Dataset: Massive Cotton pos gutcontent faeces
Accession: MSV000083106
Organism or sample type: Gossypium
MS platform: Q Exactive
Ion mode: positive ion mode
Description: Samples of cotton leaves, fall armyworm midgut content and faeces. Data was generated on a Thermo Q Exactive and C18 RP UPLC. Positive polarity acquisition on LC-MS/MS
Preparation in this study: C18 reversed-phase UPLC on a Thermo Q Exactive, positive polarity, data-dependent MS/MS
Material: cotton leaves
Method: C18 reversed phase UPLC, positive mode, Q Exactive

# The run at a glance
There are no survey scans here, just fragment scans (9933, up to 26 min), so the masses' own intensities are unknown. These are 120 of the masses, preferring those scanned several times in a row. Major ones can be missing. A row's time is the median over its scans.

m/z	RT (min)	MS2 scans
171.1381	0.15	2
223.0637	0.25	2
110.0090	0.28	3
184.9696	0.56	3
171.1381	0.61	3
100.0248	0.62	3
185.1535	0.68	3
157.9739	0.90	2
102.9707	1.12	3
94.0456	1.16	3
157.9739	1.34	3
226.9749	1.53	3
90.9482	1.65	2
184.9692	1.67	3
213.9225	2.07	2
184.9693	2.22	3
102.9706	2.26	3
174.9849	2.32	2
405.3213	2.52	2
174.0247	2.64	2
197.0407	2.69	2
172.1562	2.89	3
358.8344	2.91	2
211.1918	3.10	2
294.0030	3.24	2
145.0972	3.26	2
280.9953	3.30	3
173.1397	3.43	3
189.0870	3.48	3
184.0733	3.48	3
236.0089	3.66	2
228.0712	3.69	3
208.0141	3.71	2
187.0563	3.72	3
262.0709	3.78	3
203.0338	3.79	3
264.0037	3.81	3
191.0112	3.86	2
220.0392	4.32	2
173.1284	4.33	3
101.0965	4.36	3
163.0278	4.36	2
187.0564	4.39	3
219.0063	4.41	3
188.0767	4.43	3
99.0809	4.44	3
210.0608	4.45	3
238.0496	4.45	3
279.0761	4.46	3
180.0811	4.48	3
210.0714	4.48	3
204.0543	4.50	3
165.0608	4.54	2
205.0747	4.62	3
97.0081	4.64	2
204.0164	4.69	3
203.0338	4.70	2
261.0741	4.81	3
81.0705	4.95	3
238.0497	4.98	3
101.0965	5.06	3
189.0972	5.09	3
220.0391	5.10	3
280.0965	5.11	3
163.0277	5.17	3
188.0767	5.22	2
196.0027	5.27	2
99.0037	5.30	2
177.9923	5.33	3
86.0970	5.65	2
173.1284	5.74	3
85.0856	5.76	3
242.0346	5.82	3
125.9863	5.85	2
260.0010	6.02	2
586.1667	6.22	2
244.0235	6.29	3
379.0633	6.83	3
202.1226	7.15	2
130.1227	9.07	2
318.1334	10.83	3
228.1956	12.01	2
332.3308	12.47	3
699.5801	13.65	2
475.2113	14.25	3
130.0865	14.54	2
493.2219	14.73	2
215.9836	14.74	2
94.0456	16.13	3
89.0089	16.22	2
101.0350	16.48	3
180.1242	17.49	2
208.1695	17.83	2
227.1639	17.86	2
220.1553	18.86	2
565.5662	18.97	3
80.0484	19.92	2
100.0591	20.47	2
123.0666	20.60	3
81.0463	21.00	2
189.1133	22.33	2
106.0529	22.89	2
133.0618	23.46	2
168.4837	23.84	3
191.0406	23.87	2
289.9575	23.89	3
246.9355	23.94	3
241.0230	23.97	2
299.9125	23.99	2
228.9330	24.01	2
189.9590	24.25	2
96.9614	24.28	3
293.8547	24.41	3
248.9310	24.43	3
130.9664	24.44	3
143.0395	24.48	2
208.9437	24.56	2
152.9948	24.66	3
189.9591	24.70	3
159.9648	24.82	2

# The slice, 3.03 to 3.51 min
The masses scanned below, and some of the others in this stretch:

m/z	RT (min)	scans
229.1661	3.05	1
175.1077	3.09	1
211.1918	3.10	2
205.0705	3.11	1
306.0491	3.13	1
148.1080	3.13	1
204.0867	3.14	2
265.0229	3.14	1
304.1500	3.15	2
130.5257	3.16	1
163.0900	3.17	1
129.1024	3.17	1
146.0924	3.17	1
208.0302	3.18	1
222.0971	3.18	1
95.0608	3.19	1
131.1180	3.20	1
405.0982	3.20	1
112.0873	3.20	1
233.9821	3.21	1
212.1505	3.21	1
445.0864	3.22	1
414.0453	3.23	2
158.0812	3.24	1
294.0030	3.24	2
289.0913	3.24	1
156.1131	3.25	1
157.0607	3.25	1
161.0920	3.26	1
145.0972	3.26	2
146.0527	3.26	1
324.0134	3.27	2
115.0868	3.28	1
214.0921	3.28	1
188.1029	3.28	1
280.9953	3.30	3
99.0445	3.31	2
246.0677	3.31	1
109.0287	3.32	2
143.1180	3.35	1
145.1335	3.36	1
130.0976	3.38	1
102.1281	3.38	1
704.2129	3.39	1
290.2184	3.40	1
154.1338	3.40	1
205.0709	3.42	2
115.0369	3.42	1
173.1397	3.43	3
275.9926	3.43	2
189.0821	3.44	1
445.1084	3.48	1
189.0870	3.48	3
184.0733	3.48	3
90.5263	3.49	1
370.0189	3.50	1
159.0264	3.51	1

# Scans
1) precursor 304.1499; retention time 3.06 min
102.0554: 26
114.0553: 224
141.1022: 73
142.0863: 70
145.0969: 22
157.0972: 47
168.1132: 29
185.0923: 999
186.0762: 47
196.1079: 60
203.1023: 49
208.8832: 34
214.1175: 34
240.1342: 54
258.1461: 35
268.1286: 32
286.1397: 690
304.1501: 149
[M+H]+ of C12H21N3O6, probably Nicotianamine, NC(CCNC(CCN1CCC1C(=O)O)C(=O)O)C(=O)O. Likely class: Carboxylic acids and derivatives.
Annotated peaks:
- 304.1501 precursor
- 240.1342 C11H18N3O3+ (CH2O2 + H2O lost)
- 196.1079 C9H14N3O2+
- 186.0762 C8H12NO4+
- 185.0923 C8H13N2O3+
- 157.0972 C7H13N2O2+
- 142.0863 C7H12NO2+
- 141.1022 C7H13N2O+
- 114.0553 C5H8NO2+
Ranked candidates for C12H21N3O6 [M+H]+:
- 75% Nicotianamine, NC(CCNC(CCN1CCC1C(=O)O)C(=O)O)C(=O)O
- 25% not listed

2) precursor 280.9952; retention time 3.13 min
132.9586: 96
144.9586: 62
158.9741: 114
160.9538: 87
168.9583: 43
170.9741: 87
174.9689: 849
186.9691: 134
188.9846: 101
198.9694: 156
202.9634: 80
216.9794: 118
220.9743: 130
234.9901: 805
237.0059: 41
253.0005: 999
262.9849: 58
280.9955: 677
Reads as inorganic or metal-containing ion.

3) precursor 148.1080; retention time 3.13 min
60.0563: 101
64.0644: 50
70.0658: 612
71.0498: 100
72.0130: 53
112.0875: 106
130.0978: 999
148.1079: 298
[M+H]+ of C5H13N3O2, probably 2-(4,4-dihydroxybutyl)guanidine, NC(N)=NCCCC(O)O. Likely class: Organonitrogen compounds.
Annotated peaks:
- 148.1079 precursor
- 130.0978 C5H12N3O+ (H2O lost)
- 112.0875 C5H10N3+ (2 H2O lost)
- 71.0498 C4H7O+ (CH7N3O lost)
- 70.0658 C4H8N+ (CH6N2O2 lost)
Ranked candidates for C5H13N3O2 [M+H]+:
- 71% 2-(4,4-dihydroxybutyl)guanidine, NC(N)=NCCCC(O)O
- 29% not listed

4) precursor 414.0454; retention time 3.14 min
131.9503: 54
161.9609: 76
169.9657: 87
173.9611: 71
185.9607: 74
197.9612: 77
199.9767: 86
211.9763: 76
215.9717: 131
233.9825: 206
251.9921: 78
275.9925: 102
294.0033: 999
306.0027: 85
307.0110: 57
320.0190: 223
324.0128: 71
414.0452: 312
Reads as inorganic or metal-containing ion. This scan alone may not settle the call.

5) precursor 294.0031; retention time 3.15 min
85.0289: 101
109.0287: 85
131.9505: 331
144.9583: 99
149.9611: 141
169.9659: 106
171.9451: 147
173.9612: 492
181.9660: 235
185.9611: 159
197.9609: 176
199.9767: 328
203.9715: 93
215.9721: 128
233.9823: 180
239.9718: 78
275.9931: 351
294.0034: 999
Reads as inorganic or metal-containing ion.

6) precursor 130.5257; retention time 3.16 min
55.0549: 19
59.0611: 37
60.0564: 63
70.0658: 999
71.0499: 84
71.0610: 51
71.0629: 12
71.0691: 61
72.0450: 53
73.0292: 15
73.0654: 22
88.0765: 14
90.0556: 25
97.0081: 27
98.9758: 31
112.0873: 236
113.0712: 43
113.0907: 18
No confident formula. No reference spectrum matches.

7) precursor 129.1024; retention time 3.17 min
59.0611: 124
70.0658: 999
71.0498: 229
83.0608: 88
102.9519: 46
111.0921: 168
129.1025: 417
C6H13N2O+; most likely C6H12N2O as [M+H]+. No structure assigned.
Annotated peaks:
- 129.1025 precursor
- 111.0921 C6H11N2+ (H2O lost)
- 83.0608 C4H7N2+ (C2H6O lost)
- 71.0498 C4H7O+ (C2H6N2 lost)
- 70.0658 C4H8N+ (C2H5NO lost)
- 59.0611 C2H7N2+ (C4H6O lost)

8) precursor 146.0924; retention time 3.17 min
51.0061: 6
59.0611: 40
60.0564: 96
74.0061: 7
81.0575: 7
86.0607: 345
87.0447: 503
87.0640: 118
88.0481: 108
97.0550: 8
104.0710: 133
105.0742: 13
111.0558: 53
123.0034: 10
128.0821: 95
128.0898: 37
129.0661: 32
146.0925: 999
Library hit: 4-guanidinobutanoic acid; C5H11N3O2; [M+H]+; O=C(O)CCCNC(=N)N. Compound class: Carboxylic acids and derivatives.
Annotated peaks:
- 146.0925 precursor
- 129.0661 C5H9N2O2+ (NH3 lost)
- 128.0821 C5H10N3O+ (H2O lost)
- 111.0558 C5H7N2O+ (H2O + NH3 lost)
- 104.0710 C4H10NO2+ (CH2N2 lost)
- 87.0447 C4H7O2+ (CH5N3 lost)
- 86.0607 C4H8NO+ (CH4N2O lost)

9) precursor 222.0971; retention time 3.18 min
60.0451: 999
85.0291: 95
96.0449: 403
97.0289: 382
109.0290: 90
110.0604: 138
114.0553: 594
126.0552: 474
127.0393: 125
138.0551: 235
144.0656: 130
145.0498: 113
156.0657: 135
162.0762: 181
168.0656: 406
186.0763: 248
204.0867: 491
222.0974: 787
The ion is C8H16NO6+. Likely class: Organooxygen compounds.
Annotated peaks:
- 222.0974 precursor
- 204.0867 C8H14NO5+ (H2O lost)
- 186.0763 C8H12NO4+ (2 H2O lost)
- 168.0656 C8H10NO3+ (3 H2O lost)
- 162.0762 C6H12NO4+ (C2H4O2 lost)
- 156.0657 C7H10NO3+
- 145.0498 C6H9O4+ (C2H7NO2 lost)
- 144.0656 C6H10NO3+ (C2H6O3 lost)
- 138.0551 C7H8NO2+
- 127.0393 C6H7O3+
- 126.0552 C6H8NO2+
- 114.0553 C5H8NO2+
- 110.0604 C6H8NO+
- 109.0290 C6H5O2+
- 97.0289 C5H5O2+
- 96.0449 C5H6NO+
- 85.0291 C4H5O2+
- 60.0451 C2H6NO+

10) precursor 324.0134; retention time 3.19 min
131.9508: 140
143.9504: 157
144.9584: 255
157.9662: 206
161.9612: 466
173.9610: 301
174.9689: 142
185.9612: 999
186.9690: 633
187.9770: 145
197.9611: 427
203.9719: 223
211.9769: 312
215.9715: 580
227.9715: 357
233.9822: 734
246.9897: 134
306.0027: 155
Reads as inorganic or metal-containing ion.

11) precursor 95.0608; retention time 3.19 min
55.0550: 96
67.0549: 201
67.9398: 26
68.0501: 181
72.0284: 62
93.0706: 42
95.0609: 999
C5H7N2+; most likely C5H6N2 as [M+H]+. No structure assigned.

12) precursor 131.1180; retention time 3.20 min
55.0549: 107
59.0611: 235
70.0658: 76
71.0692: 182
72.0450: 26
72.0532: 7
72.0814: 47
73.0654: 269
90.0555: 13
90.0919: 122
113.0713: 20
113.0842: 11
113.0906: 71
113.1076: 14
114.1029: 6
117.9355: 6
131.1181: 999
The ion is C6H15N2O+.
Annotated peaks:
- 131.1181 precursor
- 113.1076 C6H13N2+ (H2O lost)
- 90.0919 C4H12NO+ (C2H3N lost)
- 73.0654 C4H9O+ (C2H6N2 lost)
- 72.0814 C4H10N+ (C2H5NO lost)
- 72.0450 C3H6NO+ (C3H9N lost)
- 70.0658 C4H8N+ (C2H7NO lost)
- 59.0611 C2H7N2+ (C4H8O lost)
- 55.0549 C4H7+ (C2H8N2O lost)

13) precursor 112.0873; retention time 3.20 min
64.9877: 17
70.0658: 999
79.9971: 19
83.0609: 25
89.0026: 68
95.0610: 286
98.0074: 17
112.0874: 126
The ion is C5H10N3+. May be an in-source fragment.
Annotated peaks:
- 112.0874 precursor
- 95.0610 C5H7N2+ (NH3 lost)
- 70.0658 C4H8N+ (CH2N2 lost)

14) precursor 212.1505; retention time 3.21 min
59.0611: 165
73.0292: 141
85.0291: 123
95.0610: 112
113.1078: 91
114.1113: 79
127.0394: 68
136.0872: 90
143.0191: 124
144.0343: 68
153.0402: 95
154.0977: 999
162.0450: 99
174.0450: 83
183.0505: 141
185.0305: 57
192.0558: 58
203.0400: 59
Tentative composition C9H18N5O+.
Annotated peaks:
- 154.0977 C7H12N3O+ (C2H6N2 lost)
- 136.0872 C7H10N3+ (C2H8N2O lost)
- 113.1078 C6H13N2+ (C3H5N3O lost)
- 95.0610 C5H7N2+
- 59.0611 C2H7N2+
Ranked candidates for C9H17N5O [M+H]+:
- 14% CC(CC(=N)N)NC(=O)C1CCC(N)=N1
- 86% not listed

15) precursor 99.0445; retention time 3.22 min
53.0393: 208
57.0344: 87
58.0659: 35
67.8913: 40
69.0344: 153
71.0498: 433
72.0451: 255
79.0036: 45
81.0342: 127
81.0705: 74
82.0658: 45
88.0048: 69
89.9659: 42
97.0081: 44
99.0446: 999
The ion is C5H7O2+.
Annotated peaks:
- 99.0446 precursor
- 81.0342 C5H5O+ (H2O lost)
- 71.0498 C4H7O+ (CO lost)
- 69.0344 C4H5O+ (CH2O lost)
- 57.0344 C3H5O+ (C2H2O lost)
- 53.0393 C4H5+ (CH2O2 lost)
Ranked candidates for C5H6O2 [M+H]+:
- 15% Furfuryl alcohol, OCc1ccco1
- 6% 2-oxopent-3-enal, CC=CC(=O)C=O
- 3% 2H-pyran-5-one, O=C1C=CCOC1
- 76% not listed

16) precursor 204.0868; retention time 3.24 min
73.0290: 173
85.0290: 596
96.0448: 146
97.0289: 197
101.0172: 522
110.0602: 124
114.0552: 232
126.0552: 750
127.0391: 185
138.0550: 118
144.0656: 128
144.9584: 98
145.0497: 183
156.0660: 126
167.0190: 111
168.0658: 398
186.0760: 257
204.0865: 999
The ion is C8H14NO5+.
Annotated peaks:
- 204.0865 precursor
- 186.0760 C8H12NO4+ (H2O lost)
- 168.0658 C8H10NO3+ (2 H2O lost)
- 156.0660 C7H10NO3+ (CH4O2 lost)
- 145.0497 C6H9O4+ (C2H5NO lost)
- 144.0656 C6H10NO3+ (C2H4O2 lost)
- 138.0550 C7H8NO2+
- 127.0391 C6H7O3+ (C2H7NO2 lost)
- 126.0552 C6H8NO2+ (C2H6O3 lost)
- 114.0552 C5H8NO2+ (C3H6O3 lost)
- 110.0602 C6H8NO+ (C2H6O4 lost)
- 97.0289 C5H5O2+
- 96.0448 C5H6NO+
- 85.0290 C4H5O2+
- 73.0290 C3H5O2+
Ranked candidates:
- 10% N-Acetyl-glucopyranosylamine, CC(=O)NC1OC(CO)C(O)C(O)C1O as [M+H-H2O]+
- 9% CC1=NC2C(O1)OC(CO)C(O)C2O as [M+H]+
- 4% CC(=O)NC1C(O)C(O)OC(CO)C1O as [M+H-H2O]+
- 3% CC1=NC2OC(CO)C(O)C(O)C2O1 as [M+H]+
- 74% not listed

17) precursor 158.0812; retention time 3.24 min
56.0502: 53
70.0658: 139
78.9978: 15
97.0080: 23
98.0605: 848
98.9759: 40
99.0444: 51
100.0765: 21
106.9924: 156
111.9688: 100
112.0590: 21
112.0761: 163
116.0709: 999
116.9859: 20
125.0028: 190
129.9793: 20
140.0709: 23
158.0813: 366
The ion is C7H12NO3+.
Annotated peaks:
- 158.0813 precursor
- 116.0709 C5H10NO2+ (C2H2O lost)
- 112.0761 C6H10NO+ (CH2O2 lost)
- 99.0444 C5H7O2+ (C2H5NO lost)
- 98.0605 C5H8NO+ (C2H4O2 lost)
- 70.0658 C4H8N+ (C3H4O3 lost)
- 56.0502 C3H6N+
Ranked candidates for C7H11NO3 [M+H]+:
- 16% N-acetylproline, CC(=O)N1CCCC1C(=O)O
- 5% 1-acetylpyrrolidine-3-carboxylic acid, CC(=O)N1CCC(C(=O)O)C1
- 79% not listed

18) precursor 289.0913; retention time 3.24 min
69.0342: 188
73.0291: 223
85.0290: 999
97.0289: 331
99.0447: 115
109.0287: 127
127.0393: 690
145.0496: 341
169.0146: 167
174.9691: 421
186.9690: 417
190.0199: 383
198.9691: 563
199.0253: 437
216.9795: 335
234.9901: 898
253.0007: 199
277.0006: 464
The ion is C12H17O8+.

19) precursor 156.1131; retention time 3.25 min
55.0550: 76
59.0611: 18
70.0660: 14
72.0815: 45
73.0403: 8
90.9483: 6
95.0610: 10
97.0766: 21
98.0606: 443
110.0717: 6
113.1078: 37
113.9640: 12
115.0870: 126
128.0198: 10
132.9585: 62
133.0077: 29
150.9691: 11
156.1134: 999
The ion is C7H14N3O+.
Annotated peaks:
- 156.1134 precursor
- 115.0870 C5H11N2O+ (C2H3N lost)
- 113.1078 C6H13N2+ (HNCO lost)
- 98.0606 C5H8NO+ (C2H6N2 lost)
- 97.0766 C5H9N2+ (C2H5NO lost)
- 72.0815 C4H10N+ (C3H4N2O lost)
- 59.0611 C2H7N2+ (C5H7NO lost)
- 55.0550 C4H7+

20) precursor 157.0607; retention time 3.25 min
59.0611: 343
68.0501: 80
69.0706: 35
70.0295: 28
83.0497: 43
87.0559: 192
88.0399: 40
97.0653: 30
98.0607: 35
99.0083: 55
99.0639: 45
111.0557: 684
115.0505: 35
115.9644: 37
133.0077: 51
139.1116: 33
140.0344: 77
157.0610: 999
The ion is C6H9N2O3+.
Annotated peaks:
- 157.0610 precursor
- 140.0344 C6H6NO3+ (NH3 lost)
- 115.0505 C4H7N2O2+ (C2H2O lost)
- 111.0557 C5H7N2O+ (CH2O2 lost)
- 99.0083 C4H3O3+ (C2H6N2 lost)
- 98.0607 C5H8NO+ (CHNO2 lost)
- 88.0399 C3H6NO2+ (C3H3NO lost)
- 87.0559 C3H7N2O+ (C3H2O2 lost)
- 83.0497 C5H7O+ (CH2N2O2 lost)
- 70.0295 C3H4NO+ (C3H5NO2 lost)
- 69.0706 C5H9+ (CN2O3 lost)
- 68.0501 C4H6N+ (C2H3NO3 lost)
- 59.0611 C2H7N2+ (C4H2O3 lost)

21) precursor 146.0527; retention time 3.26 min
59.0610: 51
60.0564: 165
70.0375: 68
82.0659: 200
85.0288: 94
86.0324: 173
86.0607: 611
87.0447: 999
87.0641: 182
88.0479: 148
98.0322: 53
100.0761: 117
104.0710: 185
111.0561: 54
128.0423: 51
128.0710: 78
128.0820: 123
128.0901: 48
Tentative composition C6H9O4+. What was isolated is the M+1 isotope of that ion.

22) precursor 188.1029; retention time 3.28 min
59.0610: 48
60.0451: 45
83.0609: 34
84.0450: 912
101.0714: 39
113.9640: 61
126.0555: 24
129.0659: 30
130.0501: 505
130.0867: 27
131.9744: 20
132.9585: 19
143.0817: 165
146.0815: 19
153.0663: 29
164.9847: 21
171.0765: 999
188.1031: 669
C7H14N3O3+; most likely C7H13N3O3 as [M+H]+. No structure assigned. Likely class: Carboxylic acids and derivatives.
Annotated peaks:
- 188.1031 precursor
- 171.0765 C7H11N2O3+ (NH3 lost)
- 143.0817 C6H11N2O2+ (CH3NO lost)
- 130.0501 C5H8NO3+ (C2H6N2 lost)
- 84.0450 C4H6NO+
- 60.0451 C2H6NO+
- 59.0610 C2H7N2+
Ranked candidates for C7H13N3O3 [M+H]+:
- 13% CC(=N)NC(=O)CCC(N)C(=O)O (in silico)
- 5% CC(=O)NC(CCC(=N)N)C(=O)O (in silico)
- 5% 5-amino-2-(1-aminoethylideneamino)-5-oxopentanoic acid, CC(N)=NC(CCC(N)=O)C(=O)O
- 77% not listed

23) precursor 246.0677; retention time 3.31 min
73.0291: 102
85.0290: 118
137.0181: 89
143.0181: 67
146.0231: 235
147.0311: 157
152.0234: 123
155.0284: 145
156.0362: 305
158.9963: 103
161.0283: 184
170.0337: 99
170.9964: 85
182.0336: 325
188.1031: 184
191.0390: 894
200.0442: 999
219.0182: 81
No confident formula. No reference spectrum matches.

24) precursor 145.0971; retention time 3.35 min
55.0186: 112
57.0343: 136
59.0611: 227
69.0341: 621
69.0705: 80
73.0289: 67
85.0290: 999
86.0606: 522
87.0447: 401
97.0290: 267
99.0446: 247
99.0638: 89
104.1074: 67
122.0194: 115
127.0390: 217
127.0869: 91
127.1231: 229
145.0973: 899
The ion is C6H13N2O2+.
Annotated peaks:
- 145.0973 precursor
- 127.0869 C6H11N2O+ (H2O lost)
- 99.0446 C5H7O2+ (CH6N2 lost)
- 87.0447 C4H7O2+ (C2H6N2 lost)
- 86.0606 C4H8NO+ (C2H5NO lost)
- 85.0290 C4H5O2+ (C2H8N2 lost)
- 73.0289 C3H5O2+ (C3H8N2 lost)
- 69.0705 C5H9+ (CH4N2O2 lost)
- 69.0341 C4H5O+ (C2H8N2O lost)
- 59.0611 C2H7N2+ (C4H6O2 lost)
- 57.0343 C3H5O+ (C3H8N2O lost)
- 55.0186 C3H3O+ (C3H10N2O lost)

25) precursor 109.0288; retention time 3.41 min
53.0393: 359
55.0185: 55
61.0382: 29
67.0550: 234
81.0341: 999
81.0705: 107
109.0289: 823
The ion is C6H5O2+.
Annotated peaks:
- 109.0289 precursor
- 81.0341 C5H5O+ (CO lost)
- 55.0185 C3H3O+ (C3H2O lost)
- 53.0393 C4H5+ (C2O2 lost)
Ranked candidates:
- 27% 1,4-benzoquinone, O=C1C=CC(=O)C=C1 as [M+H]+
- 10% 5-Hydroxymethyl-2-furancarboxaldehyde, O=Cc1ccc(CO)o1 as [M+H-H2O]+
- 6% 1,2-Benzoquinone, O=C1C=CC=CC1=O as [M+H]+
- 57% not listed

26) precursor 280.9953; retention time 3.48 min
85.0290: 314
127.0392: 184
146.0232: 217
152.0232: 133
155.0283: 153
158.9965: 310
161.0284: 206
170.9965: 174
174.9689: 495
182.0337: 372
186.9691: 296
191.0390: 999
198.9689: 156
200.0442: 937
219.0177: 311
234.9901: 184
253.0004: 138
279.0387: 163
Neutral losses: CO to 253.0004, CH2O2 to 234.9901. Low-mass fragments fit 127.0392 C6H7O3+, 85.0290 C4H5O2+. No confident formula. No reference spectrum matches.

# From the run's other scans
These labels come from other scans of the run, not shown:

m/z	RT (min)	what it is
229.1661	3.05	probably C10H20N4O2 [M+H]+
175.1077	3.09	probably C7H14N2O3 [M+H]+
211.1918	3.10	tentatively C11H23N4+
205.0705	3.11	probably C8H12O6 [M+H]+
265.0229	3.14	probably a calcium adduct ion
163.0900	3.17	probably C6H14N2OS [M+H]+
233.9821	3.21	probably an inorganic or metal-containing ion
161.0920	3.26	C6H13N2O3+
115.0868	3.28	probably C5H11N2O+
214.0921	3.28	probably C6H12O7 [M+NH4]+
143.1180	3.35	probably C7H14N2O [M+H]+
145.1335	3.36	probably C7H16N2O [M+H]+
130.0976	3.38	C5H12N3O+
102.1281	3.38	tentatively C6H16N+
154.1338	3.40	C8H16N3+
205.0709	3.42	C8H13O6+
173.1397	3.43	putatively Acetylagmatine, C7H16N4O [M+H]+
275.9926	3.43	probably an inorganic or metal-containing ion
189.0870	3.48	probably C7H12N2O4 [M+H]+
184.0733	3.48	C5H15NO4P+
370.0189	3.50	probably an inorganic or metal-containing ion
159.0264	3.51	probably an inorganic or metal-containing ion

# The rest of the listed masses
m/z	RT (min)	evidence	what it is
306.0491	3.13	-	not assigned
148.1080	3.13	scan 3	likely 2-(4,4-dihydroxybutyl)guanidine, C5H13N3O2 [M+H]+
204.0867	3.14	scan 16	C8H14NO5+
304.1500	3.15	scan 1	likely Nicotianamine, C12H21N3O6 [M+H]+
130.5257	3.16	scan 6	not assigned
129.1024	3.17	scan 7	probably C6H12N2O [M+H]+
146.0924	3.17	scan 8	putatively 4-guanidinobutanoic acid, C5H11N3O2 [M+H]+
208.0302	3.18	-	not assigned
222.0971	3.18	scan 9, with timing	probably [M+NH4]+ of the molecule that gives 205.0705 (C8H12O6)
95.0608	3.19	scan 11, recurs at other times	probably C5H6N2 [M+H]+ (perhaps background, or a peak's tail)
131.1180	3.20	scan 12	C6H15N2O+
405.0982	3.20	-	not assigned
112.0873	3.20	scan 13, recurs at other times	C5H10N3+ (perhaps background, or a peak's tail)
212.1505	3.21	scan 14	tentatively C9H18N5O+
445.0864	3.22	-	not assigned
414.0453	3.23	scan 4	probably an inorganic or metal-containing ion
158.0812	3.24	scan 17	C7H12NO3+
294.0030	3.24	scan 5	probably an inorganic or metal-containing ion
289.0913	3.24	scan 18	probably C12H17O8+
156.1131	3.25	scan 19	C7H14N3O+
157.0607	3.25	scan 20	C6H9N2O3+
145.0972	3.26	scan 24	C6H13N2O2+
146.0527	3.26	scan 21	perhaps an isotope peak of C6H9O4+
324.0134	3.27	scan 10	probably an inorganic or metal-containing ion
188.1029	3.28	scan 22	probably C7H13N3O3 [M+H]+
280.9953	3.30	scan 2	probably an inorganic or metal-containing ion
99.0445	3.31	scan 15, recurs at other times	C5H7O2+ (perhaps background, or a peak's tail)
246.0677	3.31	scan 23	not assigned
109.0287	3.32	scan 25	C6H5O2+
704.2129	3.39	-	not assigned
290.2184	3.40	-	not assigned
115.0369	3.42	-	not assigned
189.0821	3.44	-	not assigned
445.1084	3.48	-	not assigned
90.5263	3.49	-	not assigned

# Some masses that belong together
- At 3.11 min, 2 masses probably come from one molecule, C8H12O6: 205.0705 [M+H]+ and 222.0971 [M+NH4]+.